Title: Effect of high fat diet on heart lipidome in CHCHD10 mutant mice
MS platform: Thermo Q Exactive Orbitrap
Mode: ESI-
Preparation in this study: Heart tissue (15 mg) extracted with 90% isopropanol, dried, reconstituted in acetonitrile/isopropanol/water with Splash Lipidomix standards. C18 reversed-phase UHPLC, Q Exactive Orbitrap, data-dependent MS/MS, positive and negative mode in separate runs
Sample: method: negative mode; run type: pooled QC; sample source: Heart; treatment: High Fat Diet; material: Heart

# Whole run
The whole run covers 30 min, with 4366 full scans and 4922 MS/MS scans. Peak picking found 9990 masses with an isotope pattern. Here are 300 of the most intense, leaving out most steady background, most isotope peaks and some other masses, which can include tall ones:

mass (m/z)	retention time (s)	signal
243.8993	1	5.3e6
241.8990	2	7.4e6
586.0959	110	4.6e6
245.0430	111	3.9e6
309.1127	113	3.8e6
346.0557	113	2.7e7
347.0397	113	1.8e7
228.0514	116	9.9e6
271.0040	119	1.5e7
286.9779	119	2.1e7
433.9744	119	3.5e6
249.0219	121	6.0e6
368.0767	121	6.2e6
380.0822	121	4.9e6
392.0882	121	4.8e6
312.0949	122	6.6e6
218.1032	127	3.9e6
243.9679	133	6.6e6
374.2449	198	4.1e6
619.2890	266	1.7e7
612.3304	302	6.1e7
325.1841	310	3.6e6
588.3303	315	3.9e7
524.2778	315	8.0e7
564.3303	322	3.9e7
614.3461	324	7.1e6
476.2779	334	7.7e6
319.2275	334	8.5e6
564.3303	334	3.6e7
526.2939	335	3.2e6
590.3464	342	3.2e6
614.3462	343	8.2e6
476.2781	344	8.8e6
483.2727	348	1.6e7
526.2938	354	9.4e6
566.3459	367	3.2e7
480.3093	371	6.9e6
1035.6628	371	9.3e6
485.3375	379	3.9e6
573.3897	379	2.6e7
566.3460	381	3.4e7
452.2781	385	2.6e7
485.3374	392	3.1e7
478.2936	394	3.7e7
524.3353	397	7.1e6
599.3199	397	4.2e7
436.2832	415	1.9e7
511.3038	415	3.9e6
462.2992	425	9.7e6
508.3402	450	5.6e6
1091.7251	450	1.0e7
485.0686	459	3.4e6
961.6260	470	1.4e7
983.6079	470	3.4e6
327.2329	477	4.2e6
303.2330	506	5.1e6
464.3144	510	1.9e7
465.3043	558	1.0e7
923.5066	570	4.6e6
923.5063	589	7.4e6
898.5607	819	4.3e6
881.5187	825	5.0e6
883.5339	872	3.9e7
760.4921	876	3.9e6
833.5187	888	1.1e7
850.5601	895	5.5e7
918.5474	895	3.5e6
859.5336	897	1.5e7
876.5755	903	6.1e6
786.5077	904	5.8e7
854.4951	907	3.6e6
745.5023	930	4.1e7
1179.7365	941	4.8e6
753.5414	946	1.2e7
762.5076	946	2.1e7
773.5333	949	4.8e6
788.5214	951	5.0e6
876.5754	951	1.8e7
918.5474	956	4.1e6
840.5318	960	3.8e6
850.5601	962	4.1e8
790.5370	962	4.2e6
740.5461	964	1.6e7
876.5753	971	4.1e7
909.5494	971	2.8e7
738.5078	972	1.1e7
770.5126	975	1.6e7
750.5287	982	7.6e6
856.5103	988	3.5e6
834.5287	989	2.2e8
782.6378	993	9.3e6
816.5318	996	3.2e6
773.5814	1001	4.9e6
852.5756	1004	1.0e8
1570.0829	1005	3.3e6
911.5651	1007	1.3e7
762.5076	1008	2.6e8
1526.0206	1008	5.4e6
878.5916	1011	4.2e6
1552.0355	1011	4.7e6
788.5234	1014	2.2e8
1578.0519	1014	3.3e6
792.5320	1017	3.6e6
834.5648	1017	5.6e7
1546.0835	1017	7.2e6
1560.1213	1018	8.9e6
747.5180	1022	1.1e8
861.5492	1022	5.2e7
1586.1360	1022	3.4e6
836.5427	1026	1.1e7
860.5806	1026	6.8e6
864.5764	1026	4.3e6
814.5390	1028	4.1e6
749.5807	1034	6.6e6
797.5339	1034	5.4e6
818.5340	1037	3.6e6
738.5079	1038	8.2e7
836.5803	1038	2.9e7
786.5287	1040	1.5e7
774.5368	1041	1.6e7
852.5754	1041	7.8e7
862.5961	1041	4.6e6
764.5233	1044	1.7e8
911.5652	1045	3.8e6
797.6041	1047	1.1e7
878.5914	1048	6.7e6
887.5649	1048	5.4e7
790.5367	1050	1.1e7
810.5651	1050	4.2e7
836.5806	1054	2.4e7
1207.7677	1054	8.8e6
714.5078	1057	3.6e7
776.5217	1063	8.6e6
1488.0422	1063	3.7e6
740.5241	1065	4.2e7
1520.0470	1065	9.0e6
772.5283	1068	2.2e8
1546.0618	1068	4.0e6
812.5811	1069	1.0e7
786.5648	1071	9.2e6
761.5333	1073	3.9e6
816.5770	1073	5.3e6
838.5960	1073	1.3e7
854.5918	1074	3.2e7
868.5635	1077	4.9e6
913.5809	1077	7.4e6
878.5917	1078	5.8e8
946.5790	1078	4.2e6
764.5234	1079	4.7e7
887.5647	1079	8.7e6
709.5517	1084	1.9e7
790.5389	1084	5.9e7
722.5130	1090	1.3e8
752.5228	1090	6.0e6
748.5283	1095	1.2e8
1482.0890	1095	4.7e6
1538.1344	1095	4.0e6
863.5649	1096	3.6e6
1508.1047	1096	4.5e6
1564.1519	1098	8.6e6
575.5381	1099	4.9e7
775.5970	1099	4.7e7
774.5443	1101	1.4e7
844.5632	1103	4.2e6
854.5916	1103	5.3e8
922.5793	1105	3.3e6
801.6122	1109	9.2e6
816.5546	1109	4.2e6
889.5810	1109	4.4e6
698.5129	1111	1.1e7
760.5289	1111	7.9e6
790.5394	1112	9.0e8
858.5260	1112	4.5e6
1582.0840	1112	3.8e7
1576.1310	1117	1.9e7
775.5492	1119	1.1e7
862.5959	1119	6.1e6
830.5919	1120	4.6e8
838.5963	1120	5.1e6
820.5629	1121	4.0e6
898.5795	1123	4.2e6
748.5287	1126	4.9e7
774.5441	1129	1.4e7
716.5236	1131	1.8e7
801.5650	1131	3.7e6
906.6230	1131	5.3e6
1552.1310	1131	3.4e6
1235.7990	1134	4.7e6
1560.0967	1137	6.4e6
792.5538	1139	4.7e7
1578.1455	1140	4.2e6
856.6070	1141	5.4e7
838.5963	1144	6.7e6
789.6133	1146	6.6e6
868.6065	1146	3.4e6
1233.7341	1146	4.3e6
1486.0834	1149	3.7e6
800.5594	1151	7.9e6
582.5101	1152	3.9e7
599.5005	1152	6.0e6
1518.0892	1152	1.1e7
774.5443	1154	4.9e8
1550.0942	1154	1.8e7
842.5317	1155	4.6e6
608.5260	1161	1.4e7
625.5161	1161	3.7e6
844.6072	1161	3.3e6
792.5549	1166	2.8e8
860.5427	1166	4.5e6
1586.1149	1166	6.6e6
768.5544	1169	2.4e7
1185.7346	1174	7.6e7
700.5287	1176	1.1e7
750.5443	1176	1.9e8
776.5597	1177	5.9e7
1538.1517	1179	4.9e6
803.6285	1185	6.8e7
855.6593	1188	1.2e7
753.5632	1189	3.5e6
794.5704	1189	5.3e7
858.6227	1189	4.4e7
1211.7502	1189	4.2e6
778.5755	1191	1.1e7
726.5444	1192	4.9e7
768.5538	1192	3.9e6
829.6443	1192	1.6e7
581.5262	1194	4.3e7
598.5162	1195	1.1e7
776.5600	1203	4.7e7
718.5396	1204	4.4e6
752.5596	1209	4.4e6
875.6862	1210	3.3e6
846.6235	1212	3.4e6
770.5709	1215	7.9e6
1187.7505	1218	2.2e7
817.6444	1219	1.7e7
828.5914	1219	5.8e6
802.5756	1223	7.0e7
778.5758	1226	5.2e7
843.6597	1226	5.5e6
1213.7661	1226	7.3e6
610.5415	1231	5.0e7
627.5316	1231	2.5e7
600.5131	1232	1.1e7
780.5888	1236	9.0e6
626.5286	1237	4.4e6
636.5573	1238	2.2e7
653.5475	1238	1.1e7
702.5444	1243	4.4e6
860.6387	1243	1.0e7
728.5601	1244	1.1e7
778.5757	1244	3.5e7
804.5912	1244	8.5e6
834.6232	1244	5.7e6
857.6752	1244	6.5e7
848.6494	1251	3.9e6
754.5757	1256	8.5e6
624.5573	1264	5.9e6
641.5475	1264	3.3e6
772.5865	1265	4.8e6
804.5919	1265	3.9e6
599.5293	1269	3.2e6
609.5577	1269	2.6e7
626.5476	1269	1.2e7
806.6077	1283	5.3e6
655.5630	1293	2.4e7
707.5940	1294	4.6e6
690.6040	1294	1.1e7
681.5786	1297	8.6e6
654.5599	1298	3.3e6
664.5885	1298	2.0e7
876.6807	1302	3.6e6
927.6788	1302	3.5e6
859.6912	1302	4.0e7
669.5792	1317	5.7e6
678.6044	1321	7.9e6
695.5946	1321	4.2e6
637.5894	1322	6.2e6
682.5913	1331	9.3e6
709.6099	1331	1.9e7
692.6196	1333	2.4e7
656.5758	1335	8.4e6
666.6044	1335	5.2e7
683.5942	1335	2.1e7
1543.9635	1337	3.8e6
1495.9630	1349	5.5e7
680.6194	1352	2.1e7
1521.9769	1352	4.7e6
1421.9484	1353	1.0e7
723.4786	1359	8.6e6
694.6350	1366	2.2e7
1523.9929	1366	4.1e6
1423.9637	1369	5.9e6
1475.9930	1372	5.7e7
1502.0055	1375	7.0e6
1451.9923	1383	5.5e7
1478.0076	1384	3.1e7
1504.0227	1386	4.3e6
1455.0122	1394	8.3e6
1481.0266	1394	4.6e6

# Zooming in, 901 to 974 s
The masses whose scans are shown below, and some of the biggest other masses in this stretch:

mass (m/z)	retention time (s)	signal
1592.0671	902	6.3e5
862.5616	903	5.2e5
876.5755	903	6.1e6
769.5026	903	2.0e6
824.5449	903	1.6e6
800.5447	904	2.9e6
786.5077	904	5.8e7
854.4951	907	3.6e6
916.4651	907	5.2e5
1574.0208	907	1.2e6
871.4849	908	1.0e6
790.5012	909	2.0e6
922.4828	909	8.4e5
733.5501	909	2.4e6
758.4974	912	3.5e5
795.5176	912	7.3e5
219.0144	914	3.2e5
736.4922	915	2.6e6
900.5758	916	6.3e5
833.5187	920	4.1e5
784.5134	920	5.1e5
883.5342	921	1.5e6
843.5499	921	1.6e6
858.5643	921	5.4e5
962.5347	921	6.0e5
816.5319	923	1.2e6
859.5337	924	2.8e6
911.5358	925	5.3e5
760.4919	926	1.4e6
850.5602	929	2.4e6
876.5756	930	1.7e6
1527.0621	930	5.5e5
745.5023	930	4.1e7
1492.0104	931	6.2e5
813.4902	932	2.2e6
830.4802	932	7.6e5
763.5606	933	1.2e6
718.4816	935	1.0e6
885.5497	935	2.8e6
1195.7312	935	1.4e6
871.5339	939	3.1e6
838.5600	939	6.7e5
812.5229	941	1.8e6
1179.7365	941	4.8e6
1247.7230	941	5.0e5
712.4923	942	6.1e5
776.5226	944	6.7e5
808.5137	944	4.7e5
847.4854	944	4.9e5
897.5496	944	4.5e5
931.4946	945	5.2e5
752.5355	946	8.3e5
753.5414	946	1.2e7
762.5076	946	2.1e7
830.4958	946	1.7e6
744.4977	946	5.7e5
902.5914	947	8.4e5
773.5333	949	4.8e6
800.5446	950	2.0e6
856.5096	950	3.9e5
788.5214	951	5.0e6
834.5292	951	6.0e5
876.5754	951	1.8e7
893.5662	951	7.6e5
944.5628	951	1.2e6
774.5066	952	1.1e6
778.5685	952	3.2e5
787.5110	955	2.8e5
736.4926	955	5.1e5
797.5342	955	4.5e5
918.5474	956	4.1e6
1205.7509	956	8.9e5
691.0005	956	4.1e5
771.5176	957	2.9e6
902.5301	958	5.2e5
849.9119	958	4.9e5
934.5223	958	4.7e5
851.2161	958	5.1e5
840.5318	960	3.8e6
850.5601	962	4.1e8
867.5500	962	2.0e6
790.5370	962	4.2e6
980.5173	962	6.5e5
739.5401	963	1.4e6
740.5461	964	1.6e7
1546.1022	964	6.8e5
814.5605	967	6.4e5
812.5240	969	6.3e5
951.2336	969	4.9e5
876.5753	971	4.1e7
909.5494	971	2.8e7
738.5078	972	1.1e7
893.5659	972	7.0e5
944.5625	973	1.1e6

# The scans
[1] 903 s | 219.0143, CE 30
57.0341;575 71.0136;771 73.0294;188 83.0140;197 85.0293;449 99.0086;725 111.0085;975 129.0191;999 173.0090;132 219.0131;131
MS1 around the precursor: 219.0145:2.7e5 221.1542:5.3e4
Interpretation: Ion formula C7H7O8-; adduct and structure open.
Fragment ions:
- 57.0341 C3H5O- (C4H2O7 lost)
- 71.0136 C3H3O2- (C4H4O6 lost)
- 73.0294 C3H5O2- (C4H2O6 lost)
- 83.0140 C4H3O2- (C3H4O6 lost)
- 85.0293 C4H5O2- (C3H2O6 lost)
- 99.0086 C4H3O3- (C3H4O5 lost)
- 111.0085 C5H3O3- (C2H4O5 lost)
- 129.0191 C5H5O4- (C2H2O4 lost)
- 173.0090 C6H5O6- (CH2O2 lost)
- 219.0131 precursor

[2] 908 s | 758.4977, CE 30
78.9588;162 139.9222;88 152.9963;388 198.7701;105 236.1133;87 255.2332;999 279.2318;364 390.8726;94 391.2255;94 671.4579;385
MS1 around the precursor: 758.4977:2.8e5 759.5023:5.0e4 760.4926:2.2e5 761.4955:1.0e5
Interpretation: Likely formula C40H74NO10P ([M-H]-, ion C40H73NO10P-). Class: Glycerophospholipids.
Fragment ions:
- 78.9588 O3P-
- 152.9963 C3H6O5P-
- 236.1133 C9H18NO6-
- 255.2332 C16H31O2-
- 391.2255 C19H36O6P-

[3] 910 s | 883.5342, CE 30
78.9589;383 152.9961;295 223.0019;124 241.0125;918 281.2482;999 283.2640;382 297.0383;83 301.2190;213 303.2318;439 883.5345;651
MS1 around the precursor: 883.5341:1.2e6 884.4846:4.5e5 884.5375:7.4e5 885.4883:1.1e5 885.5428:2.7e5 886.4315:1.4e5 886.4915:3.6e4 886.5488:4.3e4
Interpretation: Fragments are those of a phosphatidylinositol. Mass fits PI 18:1_20:4, C47H81O13P, as [M-H]-.
Fragment ions:
- 78.9589 O3P-
- 152.9961 C3H6O5P-
- 223.0019 C6H8O7P-
- 241.0125 C6H10O8P-
- 281.2482 C18H33O2-
- 283.2640 C18H35O2-
- 297.0383 C9H14O9P-
- 883.5345 precursor

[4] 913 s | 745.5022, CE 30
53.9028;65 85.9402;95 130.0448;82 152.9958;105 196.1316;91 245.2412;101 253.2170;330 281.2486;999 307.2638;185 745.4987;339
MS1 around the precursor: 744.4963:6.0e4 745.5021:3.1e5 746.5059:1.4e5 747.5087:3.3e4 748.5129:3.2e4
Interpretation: PG 16:1_18:1, C40H75O10P, [M-H]-; phosphatidylglycerol (or its isomer BMP) by its class-specific fragments. Chain lengths come from the fragments; sn-positions and double-bond positions are open.
Fragment ions:
- 152.9958 C3H6O5P-
- 253.2170 C16H29O2-
- 281.2486 C18H33O2-
- 307.2638 C20H35O2-
- 745.4987 precursor

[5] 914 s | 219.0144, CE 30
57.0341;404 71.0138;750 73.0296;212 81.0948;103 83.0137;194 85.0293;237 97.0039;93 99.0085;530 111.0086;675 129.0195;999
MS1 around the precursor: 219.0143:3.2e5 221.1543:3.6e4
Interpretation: Ion formula C7H7O8-; adduct and structure open.
Fragment ions:
- 57.0341 C3H5O- (C4H2O7 lost)
- 71.0138 C3H3O2- (C4H4O6 lost)
- 73.0296 C3H5O2- (C4H2O6 lost)
- 83.0137 C4H3O2- (C3H4O6 lost)
- 85.0293 C4H5O2- (C3H2O6 lost)
- 99.0085 C4H3O3- (C3H4O5 lost)
- 111.0086 C5H3O3- (C2H4O5 lost)
- 129.0195 C5H5O4- (C2H2O4 lost)

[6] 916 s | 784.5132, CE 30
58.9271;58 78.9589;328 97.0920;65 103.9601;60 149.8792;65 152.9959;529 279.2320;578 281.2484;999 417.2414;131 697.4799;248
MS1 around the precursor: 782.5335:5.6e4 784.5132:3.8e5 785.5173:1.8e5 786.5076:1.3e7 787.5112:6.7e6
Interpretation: [M-H]- of PS 18:1_18:2, C42H76NO10P (rule-based lipid annotation).
Fragment ions:
- 78.9589 O3P-
- 152.9959 C3H6O5P-
- 279.2320 C18H31O2-
- 281.2484 C18H33O2-
- 417.2414 C21H38O6P-
- 697.4799 C39H70O8P- (C3H5NO2 lost)

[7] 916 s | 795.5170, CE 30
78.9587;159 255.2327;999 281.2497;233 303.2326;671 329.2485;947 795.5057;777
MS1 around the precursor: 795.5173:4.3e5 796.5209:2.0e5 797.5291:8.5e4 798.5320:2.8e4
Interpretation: Best ion formula, uncertain: C44H76O10P-.
Fragment ions:
- 78.9587 O3P-
- 255.2327 C16H31O2-
- 303.2326 C20H31O2-
- 329.2485 C22H33O2-

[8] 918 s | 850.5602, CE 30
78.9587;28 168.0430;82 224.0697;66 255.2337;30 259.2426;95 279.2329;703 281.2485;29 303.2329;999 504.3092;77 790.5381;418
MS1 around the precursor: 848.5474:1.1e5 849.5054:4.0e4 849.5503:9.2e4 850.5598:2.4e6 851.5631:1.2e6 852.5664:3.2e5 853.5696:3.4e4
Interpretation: phosphatidylcholine; PC 18:2_20:4; C46H80NO8P; [M+HCOO]-.
Fragment ions:
- 168.0430 C4H11NO4P-
- 224.0697 C7H15NO5P-
- 259.2426 C19H31-
- 279.2329 C18H31O2-
- 303.2329 C20H31O2-
- 504.3092 C25H47NO7P-
- 790.5381 C45H77NO8P- (C2H4O2 lost)

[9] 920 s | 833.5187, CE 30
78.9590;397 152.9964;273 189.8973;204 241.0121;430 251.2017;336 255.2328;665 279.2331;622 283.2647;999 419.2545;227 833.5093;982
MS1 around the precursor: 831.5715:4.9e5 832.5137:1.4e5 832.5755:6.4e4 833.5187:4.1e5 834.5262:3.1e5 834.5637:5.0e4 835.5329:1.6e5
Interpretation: Fragments are those of a phosphatidylinositol. Mass fits PI 34:2, C43H79O13P, as [M-H]-.
Fragment ions:
- 78.9590 O3P-
- 152.9964 C3H6O5P-
- 241.0121 C6H10O8P-
- 251.2017 C16H27O2-
- 255.2328 C16H31O2-
- 279.2331 C18H31O2-
- 283.2647 C18H35O2-
- 833.5093 precursor

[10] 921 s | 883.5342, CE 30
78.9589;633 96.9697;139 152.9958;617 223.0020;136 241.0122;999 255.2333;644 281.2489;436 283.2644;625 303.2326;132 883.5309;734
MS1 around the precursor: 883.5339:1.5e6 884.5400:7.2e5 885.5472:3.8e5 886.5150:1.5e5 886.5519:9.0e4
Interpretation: The fragments point to phosphatidylinositol: PI 18:1_20:4, C47H81O13P, [M-H]-.
Fragment ions:
- 78.9589 O3P-
- 96.9697 H2O4P-
- 152.9958 C3H6O5P-
- 223.0020 C6H8O7P-
- 241.0122 C6H10O8P-
- 255.2333 C16H31O2-
- 281.2489 C18H33O2-
- 283.2644 C18H35O2-
- 303.2326 C20H31O2-
- 883.5309 precursor

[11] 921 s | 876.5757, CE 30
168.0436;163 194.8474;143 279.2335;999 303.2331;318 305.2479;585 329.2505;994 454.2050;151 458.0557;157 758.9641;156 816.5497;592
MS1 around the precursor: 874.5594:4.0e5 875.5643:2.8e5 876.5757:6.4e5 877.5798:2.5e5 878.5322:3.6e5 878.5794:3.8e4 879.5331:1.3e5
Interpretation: Lipid: PC 20:3_20:4 (C48H82NO8P, [M+HCOO]-). Double-bond positions are not determined.
Fragment ions:
- 168.0436 C4H11NO4P-
- 279.2335 C18H31O2-
- 303.2331 C20H31O2-
- 305.2479 C20H33O2-

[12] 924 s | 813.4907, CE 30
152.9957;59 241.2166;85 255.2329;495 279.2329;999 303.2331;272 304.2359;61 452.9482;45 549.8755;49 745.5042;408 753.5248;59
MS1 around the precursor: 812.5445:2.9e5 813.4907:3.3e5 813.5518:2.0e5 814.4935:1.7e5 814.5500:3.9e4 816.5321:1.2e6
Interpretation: Appears at about the same time as scan 4, and the two masses fit one molecule, C40H75O10P, as [M-H]- there and [M-H+HCOONa]- here. So this ion is probably C41H75NaO12P-.
Fragment ions:
- 241.2166 C15H29O2-
- 255.2329 C16H31O2-
- 279.2329 C18H31O2-
- 303.2331 C20H31O2-
- 745.5042 C40H74O10P- (CHNaO2 lost)

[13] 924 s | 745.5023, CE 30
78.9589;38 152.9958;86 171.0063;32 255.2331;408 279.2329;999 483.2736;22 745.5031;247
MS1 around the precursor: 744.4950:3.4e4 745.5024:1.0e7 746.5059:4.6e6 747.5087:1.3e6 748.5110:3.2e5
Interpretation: [M-H]- of PG 16:0_18:2, C40H75O10P (rule-based lipid annotation).
Fragment ions:
- 152.9958 C3H6O5P-
- 255.2331 C16H31O2-
- 279.2329 C18H31O2-
- 745.5031 precursor

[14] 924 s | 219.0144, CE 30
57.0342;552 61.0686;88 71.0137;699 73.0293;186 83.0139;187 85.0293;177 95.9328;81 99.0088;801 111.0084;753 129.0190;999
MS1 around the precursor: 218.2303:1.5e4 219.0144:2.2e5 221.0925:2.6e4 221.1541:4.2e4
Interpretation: Ion formula C7H7O8-; adduct and structure open.
Fragment ions:
- 57.0342 C3H5O- (C4H2O7 lost)
- 71.0137 C3H3O2- (C4H4O6 lost)
- 73.0293 C3H5O2- (C4H2O6 lost)
- 83.0139 C4H3O2- (C3H4O6 lost)
- 85.0293 C4H5O2- (C3H2O6 lost)
- 99.0088 C4H3O3- (C3H4O5 lost)
- 111.0084 C5H3O3- (C2H4O5 lost)
- 129.0190 C5H5O4- (C2H2O4 lost)

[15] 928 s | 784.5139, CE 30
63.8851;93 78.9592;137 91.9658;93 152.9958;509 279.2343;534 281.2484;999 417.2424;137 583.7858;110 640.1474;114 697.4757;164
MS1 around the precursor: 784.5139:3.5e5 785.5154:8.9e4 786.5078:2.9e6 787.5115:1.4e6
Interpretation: Likely formula C42H76NO10P ([M-H]-, ion C42H75NO10P-). Class: Glycerophospholipids.
Fragment ions:
- 78.9592 O3P-
- 152.9958 C3H6O5P-
- 281.2484 C18H33O2-
- 417.2424 C28H33O3-

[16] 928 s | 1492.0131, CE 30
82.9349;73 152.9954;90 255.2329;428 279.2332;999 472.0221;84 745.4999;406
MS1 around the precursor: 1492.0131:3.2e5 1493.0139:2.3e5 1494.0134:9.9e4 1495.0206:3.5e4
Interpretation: This mass peaks at the same time as that of scan 4, and together they fit one molecule, C40H75O10P, as [M-H]- there and [2M-H]- here. That would make the ion C80H149O20P2-.
Fragment ions:
- 152.9954 C3H6O5P-
- 255.2329 C16H31O2-
- 279.2332 C18H31O2-

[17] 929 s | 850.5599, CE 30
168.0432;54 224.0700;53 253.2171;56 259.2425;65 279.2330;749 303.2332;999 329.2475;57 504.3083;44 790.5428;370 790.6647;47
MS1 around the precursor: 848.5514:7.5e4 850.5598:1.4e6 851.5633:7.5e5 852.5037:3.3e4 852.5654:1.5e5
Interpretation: phosphatidylcholine; PC 18:2_20:4; C46H80NO8P; [M+HCOO]-. Chain lengths come from the fragments; sn-positions and double-bond positions are open.
Fragment ions:
- 168.0432 C4H11NO4P-
- 224.0700 C7H15NO5P-
- 253.2171 C16H29O2-
- 259.2425 C19H31-
- 279.2330 C18H31O2-
- 303.2332 C20H31O2-
- 504.3083 C25H47NO7P-

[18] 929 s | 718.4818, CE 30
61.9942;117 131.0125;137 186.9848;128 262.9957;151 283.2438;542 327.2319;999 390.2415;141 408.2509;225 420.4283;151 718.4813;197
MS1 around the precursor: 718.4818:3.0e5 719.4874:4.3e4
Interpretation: [M-H]- of PE O-36:7, C41H70NO7P.
Fragment ions:
- 283.2438 C21H31-
- 327.2319 C22H31O2-
- 390.2415 C19H37NO5P-
- 408.2509 C19H39NO6P-
- 718.4813 precursor

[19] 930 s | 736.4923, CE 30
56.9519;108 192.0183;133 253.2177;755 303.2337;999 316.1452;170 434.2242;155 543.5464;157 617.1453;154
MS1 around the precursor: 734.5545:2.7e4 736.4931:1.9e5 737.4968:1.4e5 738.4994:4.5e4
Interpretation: [M-H]- of PE 36:5, C41H72NO8P.
Fragment ions:
- 253.2177 C16H29O2-
- 303.2337 C20H31O2-
- 316.1452 C15H25O5P-•

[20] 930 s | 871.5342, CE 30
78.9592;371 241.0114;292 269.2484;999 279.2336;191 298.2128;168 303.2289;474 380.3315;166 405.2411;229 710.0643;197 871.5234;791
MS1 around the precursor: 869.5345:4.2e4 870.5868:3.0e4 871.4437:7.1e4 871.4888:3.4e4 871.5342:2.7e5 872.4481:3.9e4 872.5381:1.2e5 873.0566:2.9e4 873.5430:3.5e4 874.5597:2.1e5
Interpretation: [M-H]- of PI 37:4, C46H81O13P.
Fragment ions:
- 78.9592 O3P-
- 241.0114 C6H10O8P-
- 269.2484 C17H33O2-
- 279.2336 C18H31O2-
- 405.2411 C20H38O6P-

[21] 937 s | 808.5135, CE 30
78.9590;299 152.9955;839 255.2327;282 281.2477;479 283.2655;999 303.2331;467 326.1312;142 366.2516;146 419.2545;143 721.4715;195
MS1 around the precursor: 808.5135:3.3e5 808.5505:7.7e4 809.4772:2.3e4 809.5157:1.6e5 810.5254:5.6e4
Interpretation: Ion formula C44H75NO10P-; adduct and structure open. Class: Glycerophospholipids.
Fragment ions:
- 78.9590 O3P-
- 152.9955 C3H6O5P-
- 255.2327 C16H31O2-
- 281.2477 C18H33O2-
- 303.2331 C20H31O2-

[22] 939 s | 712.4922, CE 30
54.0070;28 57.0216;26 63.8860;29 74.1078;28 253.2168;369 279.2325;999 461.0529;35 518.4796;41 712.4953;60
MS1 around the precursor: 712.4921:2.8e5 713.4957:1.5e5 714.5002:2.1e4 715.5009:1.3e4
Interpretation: [M-H]- of PE 34:3, C39H72NO8P.
Fragment ions:
- 253.2168 C16H29O2-
- 279.2325 C18H31O2-
- 518.4796 C30H64NO5- (C9H7O3P lost)
- 712.4953 precursor

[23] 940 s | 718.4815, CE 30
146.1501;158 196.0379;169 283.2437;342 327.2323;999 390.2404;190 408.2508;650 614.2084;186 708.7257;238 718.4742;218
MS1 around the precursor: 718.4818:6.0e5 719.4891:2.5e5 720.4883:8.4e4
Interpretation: [M-H]- of PE O-36:7, C41H70NO7P.
Fragment ions:
- 196.0379 C5H11NO5P-
- 283.2437 C21H31-
- 327.2323 C22H31O2-
- 390.2404 C19H37NO5P-
- 408.2508 C19H39NO6P-
- 718.4742 precursor

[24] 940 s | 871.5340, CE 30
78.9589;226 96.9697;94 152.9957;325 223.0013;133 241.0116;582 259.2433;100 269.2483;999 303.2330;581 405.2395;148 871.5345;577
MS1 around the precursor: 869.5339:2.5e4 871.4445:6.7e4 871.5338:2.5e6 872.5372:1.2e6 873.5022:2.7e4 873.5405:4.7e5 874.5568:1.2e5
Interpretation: The fragments point to phosphatidylinositol: PI 17:0_20:4, C46H81O13P, [M-H]-.
Fragment ions:
- 78.9589 O3P-
- 96.9697 H2O4P-
- 152.9957 C3H6O5P-
- 223.0013 C6H8O7P-
- 241.0116 C6H10O8P-
- 259.2433 C19H31-
- 269.2483 C17H33O2-
- 303.2330 C20H31O2-
- 871.5345 precursor

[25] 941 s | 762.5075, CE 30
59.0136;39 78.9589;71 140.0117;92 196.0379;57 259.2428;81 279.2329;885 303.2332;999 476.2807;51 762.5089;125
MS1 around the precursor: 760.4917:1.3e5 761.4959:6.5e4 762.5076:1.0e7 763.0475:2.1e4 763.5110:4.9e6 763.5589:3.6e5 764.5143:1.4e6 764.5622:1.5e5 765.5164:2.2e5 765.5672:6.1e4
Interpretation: Appears at about the same time as scan 21, and together they fit one molecule, C43H74NO8P, as [M+HCOO]- there and [M-H]- here. The fragments point to phosphatidylethanolamine: PE 18:2_20:4, C43H74NO8P, [M-H]-.
Fragment ions:
- 78.9589 O3P-
- 140.0117 C2H7NO4P-
- 196.0379 C5H11NO5P-
- 259.2428 C19H31-
- 279.2329 C18H31O2-
- 303.2332 C20H31O2-
- 762.5089 precursor

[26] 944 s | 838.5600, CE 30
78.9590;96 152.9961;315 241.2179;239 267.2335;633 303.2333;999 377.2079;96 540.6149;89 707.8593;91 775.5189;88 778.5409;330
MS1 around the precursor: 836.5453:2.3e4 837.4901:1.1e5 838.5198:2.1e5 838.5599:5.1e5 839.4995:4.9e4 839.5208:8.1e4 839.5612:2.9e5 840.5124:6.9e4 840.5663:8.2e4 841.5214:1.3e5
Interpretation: Fragments are those of a phosphatidylcholine. Mass fits PC 17:1_20:4, C45H80NO8P, as [M+HCOO]-.
Fragment ions:
- 78.9590 O3P-
- 152.9961 C3H6O5P-
- 241.2179 C15H29O2-
- 267.2335 C17H31O2-
- 303.2333 C20H31O2-
- 778.5409 C44H77NO8P- (C2H4O2 lost)

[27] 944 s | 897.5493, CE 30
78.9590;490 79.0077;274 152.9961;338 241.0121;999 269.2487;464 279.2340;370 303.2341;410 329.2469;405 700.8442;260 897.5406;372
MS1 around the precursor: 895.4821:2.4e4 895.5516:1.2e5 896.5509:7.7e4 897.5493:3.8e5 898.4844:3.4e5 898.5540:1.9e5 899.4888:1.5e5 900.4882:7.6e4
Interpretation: The fragments point to phosphatidylinositol: PI 17:0_22:5, C48H83O13P, [M-H]-.
Fragment ions:
- 78.9590 O3P-
- 152.9961 C3H6O5P-
- 241.0121 C6H10O8P-
- 269.2487 C17H33O2-
- 897.5406 precursor

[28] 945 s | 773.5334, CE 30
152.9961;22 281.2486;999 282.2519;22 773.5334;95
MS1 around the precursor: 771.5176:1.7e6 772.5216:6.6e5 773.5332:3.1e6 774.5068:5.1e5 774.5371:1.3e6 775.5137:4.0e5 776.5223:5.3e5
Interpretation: phosphatidylglycerol (or its isomer BMP); PG 18:1_18:1; C42H79O10P; [M-H]-.
Fragment ions:
- 281.2486 C18H33O2-
- 773.5334 precursor

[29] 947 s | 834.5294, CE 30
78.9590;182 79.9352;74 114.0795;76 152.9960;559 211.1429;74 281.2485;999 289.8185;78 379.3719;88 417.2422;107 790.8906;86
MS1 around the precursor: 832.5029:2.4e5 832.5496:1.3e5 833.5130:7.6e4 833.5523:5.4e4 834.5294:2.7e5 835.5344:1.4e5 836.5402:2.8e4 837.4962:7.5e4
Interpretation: Best ion formula, uncertain: C46H77NO10P-. Class: Glycerophospholipids.
Fragment ions:
- 78.9590 O3P-
- 152.9960 C3H6O5P-
- 281.2485 C18H33O2-

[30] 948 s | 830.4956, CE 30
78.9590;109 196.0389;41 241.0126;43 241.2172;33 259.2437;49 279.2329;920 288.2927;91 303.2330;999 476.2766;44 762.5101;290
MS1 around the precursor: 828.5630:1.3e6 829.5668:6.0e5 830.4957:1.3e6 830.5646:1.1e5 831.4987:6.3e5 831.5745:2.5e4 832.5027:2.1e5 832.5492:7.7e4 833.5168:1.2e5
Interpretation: Comes out with scan 25, and the two masses fit one molecule, C43H74NO8P, as [M-H]- there and [M-H+HCOONa]- here. Going by this scan only: Probably PS 38:5, C44H76NO10P, as [M+Na-2H]-. This ion alone may not settle the call.
Fragment ions:
- 78.9590 O3P-
- 196.0389 C5H11NO5P-
- 259.2437 C19H31-
- 279.2329 C18H31O2-
- 303.2330 C20H31O2-
- 476.2766 C21H44NNaO7P-

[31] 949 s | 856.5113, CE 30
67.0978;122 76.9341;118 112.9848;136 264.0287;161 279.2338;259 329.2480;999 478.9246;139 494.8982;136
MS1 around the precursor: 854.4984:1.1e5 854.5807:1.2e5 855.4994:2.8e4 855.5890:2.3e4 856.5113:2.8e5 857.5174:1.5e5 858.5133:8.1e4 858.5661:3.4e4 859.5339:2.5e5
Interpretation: Probably PE 40:7, C45H76NO8P, as [M-H+HCOONa]-. This ion alone may not settle the call.
Fragment ions:
- 112.9848 C2H2NaO4-
- 279.2338 C18H31O2-
- 329.2480 C22H33O2-

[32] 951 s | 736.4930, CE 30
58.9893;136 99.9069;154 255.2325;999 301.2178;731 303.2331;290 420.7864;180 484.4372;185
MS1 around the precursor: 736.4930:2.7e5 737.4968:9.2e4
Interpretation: Likely formula C41H72NO8P ([M-H]-, ion C41H71NO8P-). Class: Glycerophospholipids.
Fragment ions:
- 255.2325 C16H31O2-
- 301.2178 C20H29O2-
- 303.2331 C20H31O2-
- 484.4372 C29H58NO4-

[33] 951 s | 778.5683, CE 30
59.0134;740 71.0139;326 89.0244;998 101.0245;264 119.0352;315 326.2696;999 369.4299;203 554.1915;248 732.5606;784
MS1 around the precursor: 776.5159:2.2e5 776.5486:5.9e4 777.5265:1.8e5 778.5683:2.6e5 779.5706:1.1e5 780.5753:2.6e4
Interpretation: Ion formula C41H80NO12-; adduct and structure open.
Fragment ions:
- 59.0134 C2H3O2-
- 71.0139 C3H3O2-
- 89.0244 C3H5O3-
- 101.0245 C4H5O3-
- 119.0352 C4H7O4-
- 326.2696 C19H36NO3-

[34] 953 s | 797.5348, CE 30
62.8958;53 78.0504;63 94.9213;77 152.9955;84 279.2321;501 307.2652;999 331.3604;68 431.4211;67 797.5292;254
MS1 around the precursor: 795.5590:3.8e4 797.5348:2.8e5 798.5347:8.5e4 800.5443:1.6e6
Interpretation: The fragments point to phosphatidylglycerol (or its isomer BMP): PG 18:2_20:2, C44H79O10P, [M-H]-. Chain lengths come from the fragments; sn-positions and double-bond positions are open.
Fragment ions:
- 152.9955 C3H6O5P-
- 279.2321 C18H31O2-
- 797.5292 precursor

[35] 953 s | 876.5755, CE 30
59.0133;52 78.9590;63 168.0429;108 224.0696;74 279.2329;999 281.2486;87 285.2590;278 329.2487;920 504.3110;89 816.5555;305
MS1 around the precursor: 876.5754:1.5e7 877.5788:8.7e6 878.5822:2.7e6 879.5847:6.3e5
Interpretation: Fragments are those of a phosphatidylcholine. Mass fits PC 18:2_22:5, C48H82NO8P, as [M+HCOO]-.
Fragment ions:
- 59.0133 C2H3O2-
- 78.9590 O3P-
- 168.0429 C4H11NO4P-
- 224.0696 C7H15NO5P-
- 279.2329 C18H31O2-
- 281.2486 C18H33O2-
- 285.2590 C21H33-
- 329.2487 C22H33O2-
- 816.5555 C47H79NO8P- (C2H4O2 lost)

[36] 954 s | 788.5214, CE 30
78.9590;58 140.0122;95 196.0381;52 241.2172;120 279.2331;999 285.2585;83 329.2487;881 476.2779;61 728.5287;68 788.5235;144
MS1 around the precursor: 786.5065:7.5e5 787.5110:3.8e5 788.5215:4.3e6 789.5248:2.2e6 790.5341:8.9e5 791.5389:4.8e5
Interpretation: [M-H]- of PE 18:2_22:5, C45H76NO8P (rule-based lipid annotation).
Fragment ions:
- 78.9590 O3P-
- 140.0122 C2H7NO4P-
- 196.0381 C5H11NO5P-
- 241.2172 C15H29O2-
- 279.2331 C18H31O2-
- 285.2585 C21H33-
- 329.2487 C22H33O2-
- 476.2779 C23H43NO7P-
- 788.5235 precursor

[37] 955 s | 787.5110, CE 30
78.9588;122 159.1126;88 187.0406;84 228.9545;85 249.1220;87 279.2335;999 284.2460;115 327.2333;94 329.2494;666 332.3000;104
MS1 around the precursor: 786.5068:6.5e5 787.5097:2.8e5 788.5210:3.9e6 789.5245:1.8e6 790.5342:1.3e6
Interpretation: [M-H]- of PE 40:8, C45H74NO8P. What was isolated is the M+1 isotope of that ion.

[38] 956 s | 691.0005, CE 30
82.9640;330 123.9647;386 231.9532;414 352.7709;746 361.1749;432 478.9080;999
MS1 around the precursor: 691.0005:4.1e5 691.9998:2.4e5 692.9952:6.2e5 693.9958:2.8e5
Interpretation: Likely inorganic or metal-containing ion.

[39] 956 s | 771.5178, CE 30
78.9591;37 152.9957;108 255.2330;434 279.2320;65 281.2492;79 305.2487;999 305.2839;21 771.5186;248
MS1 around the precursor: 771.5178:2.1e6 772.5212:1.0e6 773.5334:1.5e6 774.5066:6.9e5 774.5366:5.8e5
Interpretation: Level 3: PG 16:0_20:3 | C42H77O10P | [M-H]-.
Fragment ions:
- 152.9957 C3H6O5P-
- 255.2330 C16H31O2-
- 279.2320 C18H31O2-
- 281.2492 C18H33O2-
- 305.2487 C20H33O2-
- 771.5186 precursor

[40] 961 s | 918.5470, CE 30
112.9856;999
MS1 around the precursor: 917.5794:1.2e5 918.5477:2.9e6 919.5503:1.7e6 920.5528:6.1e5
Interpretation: Ion formula C48H82NNaO12P-; adduct and structure open. This ion alone may not settle the call.
Fragment ions:
- 112.9856 C2H2NaO4-

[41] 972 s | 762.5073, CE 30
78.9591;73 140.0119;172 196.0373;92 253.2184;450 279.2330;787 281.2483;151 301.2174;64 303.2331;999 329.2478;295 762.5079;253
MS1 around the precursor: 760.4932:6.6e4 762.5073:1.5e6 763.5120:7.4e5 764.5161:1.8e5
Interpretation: This mass peaks at the same time as that of scan 21, and together they fit one molecule, C43H74NO8P, as [M+HCOO]- there and [M-H]- here. Level 3: PE 38:6 | C43H74NO8P | [M-H]-.
Fragment ions:
- 78.9591 O3P-
- 140.0119 C2H7NO4P-
- 196.0373 C5H11NO5P-
- 279.2330 C18H31O2-
- 281.2483 C18H33O2-
- 301.2174 C20H29O2-
- 303.2331 C20H31O2-
- 329.2478 C22H33O2-
- 762.5079 precursor

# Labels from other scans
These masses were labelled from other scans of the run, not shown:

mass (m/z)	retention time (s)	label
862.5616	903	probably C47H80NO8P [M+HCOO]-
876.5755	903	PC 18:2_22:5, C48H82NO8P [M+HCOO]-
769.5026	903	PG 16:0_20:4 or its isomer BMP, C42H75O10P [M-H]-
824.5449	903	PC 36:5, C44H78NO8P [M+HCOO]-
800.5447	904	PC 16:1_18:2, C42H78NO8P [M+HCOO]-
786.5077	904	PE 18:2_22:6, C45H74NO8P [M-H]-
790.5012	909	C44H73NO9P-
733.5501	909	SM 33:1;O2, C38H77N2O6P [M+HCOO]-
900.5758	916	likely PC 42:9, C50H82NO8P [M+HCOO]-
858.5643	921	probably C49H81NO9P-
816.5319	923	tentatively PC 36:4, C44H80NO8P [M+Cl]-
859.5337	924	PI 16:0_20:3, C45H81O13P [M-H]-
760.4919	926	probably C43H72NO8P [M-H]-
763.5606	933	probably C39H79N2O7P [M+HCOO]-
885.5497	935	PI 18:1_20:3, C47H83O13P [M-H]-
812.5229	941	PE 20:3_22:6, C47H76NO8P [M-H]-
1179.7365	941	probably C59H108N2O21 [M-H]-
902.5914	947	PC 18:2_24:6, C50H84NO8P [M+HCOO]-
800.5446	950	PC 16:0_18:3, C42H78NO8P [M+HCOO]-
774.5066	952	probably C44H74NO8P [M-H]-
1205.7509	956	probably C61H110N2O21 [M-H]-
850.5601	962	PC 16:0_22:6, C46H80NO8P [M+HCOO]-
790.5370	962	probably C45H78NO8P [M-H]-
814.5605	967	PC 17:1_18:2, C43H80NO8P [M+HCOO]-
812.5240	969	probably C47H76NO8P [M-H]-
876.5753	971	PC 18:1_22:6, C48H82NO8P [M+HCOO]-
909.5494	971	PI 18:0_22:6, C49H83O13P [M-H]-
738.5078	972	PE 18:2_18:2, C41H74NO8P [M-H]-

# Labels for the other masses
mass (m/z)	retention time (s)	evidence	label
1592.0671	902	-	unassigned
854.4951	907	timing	probably [M-H+HCOONa]- of the molecule that gives 786.5077 (PE 18:2_22:6)
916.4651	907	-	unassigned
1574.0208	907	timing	probably [2M-H]- of the molecule that gives 786.5077 (PE 18:2_22:6)
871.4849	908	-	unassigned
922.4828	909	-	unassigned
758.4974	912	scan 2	probably C40H74NO10P [M-H]-
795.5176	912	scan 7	tentatively C44H76O10P-
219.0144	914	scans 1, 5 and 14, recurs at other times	C7H7O8- (perhaps background, or a peak's tail)
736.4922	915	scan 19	PE 36:5, C41H72NO8P [M-H]-
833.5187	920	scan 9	PI 34:2, C43H79O13P [M-H]-
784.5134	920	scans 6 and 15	PS 18:1_18:2, C42H76NO10P [M-H]-
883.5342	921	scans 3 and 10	PI 18:1_20:4, C47H81O13P [M-H]-
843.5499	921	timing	probably [M+NO3]- of the molecule that gives 816.5319 (tentatively PC 36:4)
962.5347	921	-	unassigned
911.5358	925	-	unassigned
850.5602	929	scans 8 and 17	PC 18:2_20:4, C46H80NO8P [M+HCOO]-
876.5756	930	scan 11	PC 20:3_20:4, C48H82NO8P [M+HCOO]-
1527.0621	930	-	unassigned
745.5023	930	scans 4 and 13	PG 16:1_18:1 or its isomer BMP, C40H75O10P [M-H]-
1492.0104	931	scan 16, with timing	probably [2M-H]- of the molecule that gives 745.5023 (PG 16:1_18:1 or its isomer BMP)
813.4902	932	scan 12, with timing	probably [M-H+HCOONa]- of the molecule that gives 745.5023 (PG 16:1_18:1 or its isomer BMP)
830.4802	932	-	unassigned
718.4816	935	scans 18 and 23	PE O-36:7, C41H70NO7P [M-H]-
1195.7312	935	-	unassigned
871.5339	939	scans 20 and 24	PI 37:4, C46H81O13P [M-H]-
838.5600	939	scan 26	PC 17:1_20:4, C45H80NO8P [M+HCOO]-
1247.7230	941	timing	probably [M-H+HCOONa]- of the molecule that gives 1179.7365 (C59H108N2O21)
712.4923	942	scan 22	PE 34:3, C39H72NO8P [M-H]-
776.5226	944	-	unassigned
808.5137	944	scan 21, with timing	probably [M+HCOO]- of the molecule that gives 762.5076 (PE 18:2_20:4)
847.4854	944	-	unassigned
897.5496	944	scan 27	PI 17:0_22:5, C48H83O13P [M-H]-
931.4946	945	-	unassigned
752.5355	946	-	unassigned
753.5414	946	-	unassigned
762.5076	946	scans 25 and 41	PE 18:2_20:4, C43H74NO8P [M-H]-
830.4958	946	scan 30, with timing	likely PS 38:5, C44H76NO10P [M+Na-2H]-, though it may just be [M-H+HCOONa]- of the molecule that gives 762.5076 (PE 18:2_20:4)
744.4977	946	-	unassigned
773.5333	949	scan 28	PG 18:1_18:1 or its isomer BMP, C42H79O10P [M-H]-
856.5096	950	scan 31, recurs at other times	likely PE 40:7, C45H76NO8P [M-H+HCOONa]- (perhaps background, or a peak's tail)
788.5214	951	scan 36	PE 18:2_22:5, C45H76NO8P [M-H]-
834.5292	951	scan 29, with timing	probably [M+HCOO]- of the molecule that gives 788.5214 (PE 18:2_22:5)
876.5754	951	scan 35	PC 18:2_22:5, C48H82NO8P [M+HCOO]-
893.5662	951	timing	probably [M+NO3]- of the molecule that gives 876.5754 (PC 18:2_22:5)
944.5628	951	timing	probably [M+HCOO+HCOONa]- of the molecule that gives 876.5754 (PC 18:2_22:5)
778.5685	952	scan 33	C41H80NO12-
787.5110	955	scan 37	perhaps an isotope peak of C45H73NO8P-
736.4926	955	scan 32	probably C41H72NO8P [M-H]-
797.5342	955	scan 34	PG 18:2_20:2 or its isomer BMP, C44H79O10P [M-H]-
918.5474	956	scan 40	probably C48H82NNaO12P-
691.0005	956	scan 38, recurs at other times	probably an inorganic or metal-containing ion (perhaps background, or a peak's tail)
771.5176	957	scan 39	PG 16:0_20:3 or its isomer BMP, C42H77O10P [M-H]-
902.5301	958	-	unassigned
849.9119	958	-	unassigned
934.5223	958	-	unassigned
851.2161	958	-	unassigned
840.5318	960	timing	probably [M+Cl]- of the molecule that gives 850.5601 (PC 16:0_22:6)
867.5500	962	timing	probably [M+NO3]- of the molecule that gives 850.5601 (PC 16:0_22:6)
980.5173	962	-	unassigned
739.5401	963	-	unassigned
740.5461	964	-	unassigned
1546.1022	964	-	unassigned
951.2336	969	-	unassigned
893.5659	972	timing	probably [M+NO3]- of the molecule that gives 876.5753 (PC 18:1_22:6)
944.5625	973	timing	probably [M+HCOO+HCOONa]- of the molecule that gives 876.5753 (PC 18:1_22:6)

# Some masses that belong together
- At 904 s, 3 masses probably come from one molecule, PE 18:2_22:6 (C45H74NO8P): 786.5077 [M-H]-, 854.4951 [M-H+HCOONa]- and 1574.0208 [2M-H]-.
- At 923 s, 2 masses probably come from one molecule, tentatively PC 36:4 (C44H80NO8P): 816.5319 [M+Cl]- and 843.5499 [M+NO3]-.
- At 930 s, 3 masses probably come from one molecule, PG 16:1_18:1 or its isomer BMP (C40H75O10P): 745.5023 [M-H]-, 813.4902 [M-H+HCOONa]- and 1492.0104 [2M-H]-.
- At 941 s, 2 masses probably come from one molecule, C59H108N2O21: 1179.7365 [M-H]- and 1247.7230 [M-H+HCOONa]-.
- At 946 s, 2 masses probably come from one molecule, PE 18:2_20:4 (C43H74NO8P): 762.5076 [M-H]- and 808.5137 [M+HCOO]-.
- At 951 s, 3 masses probably come from one molecule, PC 18:2_22:5 (C48H82NO8P): 876.5754 [M+HCOO]-, 893.5662 [M+NO3]- and 944.5628 [M+HCOO+HCOONa]-.
- At 951 s, 2 masses probably come from one molecule, PE 18:2_22:5 (C45H76NO8P): 788.5214 [M-H]- and 834.5292 [M+HCOO]-.
- At 962 s, 3 masses probably come from one molecule, PC 16:0_22:6 (C46H80NO8P): 850.5601 [M+HCOO]-, 840.5318 [M+Cl]- and 867.5500 [M+NO3]-.
- At 971 s, 3 masses probably come from one molecule, PC 18:1_22:6 (C48H82NO8P): 876.5753 [M+HCOO]-, 893.5659 [M+NO3]- and 944.5625 [M+HCOO+HCOONa]-.